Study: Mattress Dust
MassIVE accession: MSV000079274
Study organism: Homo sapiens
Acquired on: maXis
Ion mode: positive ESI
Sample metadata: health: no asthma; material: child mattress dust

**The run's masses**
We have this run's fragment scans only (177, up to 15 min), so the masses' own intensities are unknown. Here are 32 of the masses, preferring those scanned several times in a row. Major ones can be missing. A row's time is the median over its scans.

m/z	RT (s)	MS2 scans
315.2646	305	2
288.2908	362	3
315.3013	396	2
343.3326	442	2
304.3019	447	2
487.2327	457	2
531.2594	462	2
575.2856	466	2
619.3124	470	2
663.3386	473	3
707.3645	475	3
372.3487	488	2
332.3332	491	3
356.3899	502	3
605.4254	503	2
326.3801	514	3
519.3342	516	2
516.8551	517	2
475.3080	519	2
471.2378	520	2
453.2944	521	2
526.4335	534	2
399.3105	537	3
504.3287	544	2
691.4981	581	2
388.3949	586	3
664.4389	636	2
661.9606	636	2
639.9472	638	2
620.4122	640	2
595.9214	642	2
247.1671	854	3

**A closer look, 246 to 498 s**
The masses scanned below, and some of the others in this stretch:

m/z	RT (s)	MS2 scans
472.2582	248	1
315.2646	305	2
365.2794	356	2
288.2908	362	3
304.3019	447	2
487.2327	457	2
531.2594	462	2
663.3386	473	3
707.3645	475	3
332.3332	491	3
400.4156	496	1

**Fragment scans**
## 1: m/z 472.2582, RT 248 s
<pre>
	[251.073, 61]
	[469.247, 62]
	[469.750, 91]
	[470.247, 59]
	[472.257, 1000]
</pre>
Best ion formula, uncertain: C29H34N3O3+.

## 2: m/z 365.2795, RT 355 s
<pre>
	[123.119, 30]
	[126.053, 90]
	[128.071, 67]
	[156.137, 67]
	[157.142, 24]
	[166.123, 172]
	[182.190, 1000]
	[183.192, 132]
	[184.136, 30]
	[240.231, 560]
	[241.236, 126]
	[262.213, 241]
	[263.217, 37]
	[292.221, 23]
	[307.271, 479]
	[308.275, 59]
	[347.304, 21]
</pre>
[M+Na]+ of C19H38N2O3; probably Lauramidopropyl betaine, CCCCCCCCCCCC(=O)NCCC[N+](C)(C)CC(=O)[O-] or a near isomer.
Peaks: 126.053 = C4H9NNaO2+ | 128.071 = C6H10NO2+ | 156.137 = C9H18NO+ | 166.123 = C10H16NO+ | 182.190 = C12H24N+ | 240.231 = C15H30NO+

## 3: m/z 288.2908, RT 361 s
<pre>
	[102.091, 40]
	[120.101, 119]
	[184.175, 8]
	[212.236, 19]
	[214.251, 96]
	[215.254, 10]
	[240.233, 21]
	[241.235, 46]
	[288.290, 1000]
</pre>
[M]+ of C17H38NO2; a weak lead is 2,3-dihydroxypropyl-dodecyl-dimethylazanium, CCCCCCCCCCCC[N+](C)(C)CC(O)CO or something close to it.
Peaks: 102.091 = C5H12NO+ | 120.101 = C5H14NO2+ | 212.236 = C14H30N+ (C3H8O2 lost) | 214.251 = C14H32N+ (C3H6O2 lost) | 240.233 = C15H30NO+ | 288.290 = C17H38NO2+ precursor

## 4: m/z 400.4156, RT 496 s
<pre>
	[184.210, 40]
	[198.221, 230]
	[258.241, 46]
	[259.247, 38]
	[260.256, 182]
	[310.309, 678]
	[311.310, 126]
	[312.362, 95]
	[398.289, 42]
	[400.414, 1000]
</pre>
Best ion formula, uncertain: C25H54NO2+.

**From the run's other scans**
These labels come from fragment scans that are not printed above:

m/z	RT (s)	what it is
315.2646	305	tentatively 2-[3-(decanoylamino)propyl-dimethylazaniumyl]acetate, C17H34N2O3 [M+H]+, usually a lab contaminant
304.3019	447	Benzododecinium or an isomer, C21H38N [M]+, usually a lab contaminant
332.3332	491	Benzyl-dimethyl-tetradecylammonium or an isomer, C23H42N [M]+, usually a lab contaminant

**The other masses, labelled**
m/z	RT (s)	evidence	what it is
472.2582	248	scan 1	tentatively C29H34N3O3+
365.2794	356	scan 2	likely Lauramidopropyl betaine or an isomer, C19H38N2O3 [M+Na]+, usually a lab contaminant
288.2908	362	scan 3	tentatively 2,3-dihydroxypropyl-dodecyl-dimethylazanium or an isomer, C17H38NO2 [M]+, usually a lab contaminant
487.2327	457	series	likely a PEG-type polymer or detergent, in a series 44.026 Da apart in neutral mass
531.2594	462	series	likely a PEG-type polymer or detergent, in a series 44.026 Da apart in neutral mass
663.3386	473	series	likely a PEG-type polymer or detergent, in a series 44.026 Da apart in neutral mass
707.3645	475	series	likely a PEG-type polymer or detergent, in a series 44.026 Da apart in neutral mass
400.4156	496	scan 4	tentatively C25H54NO2+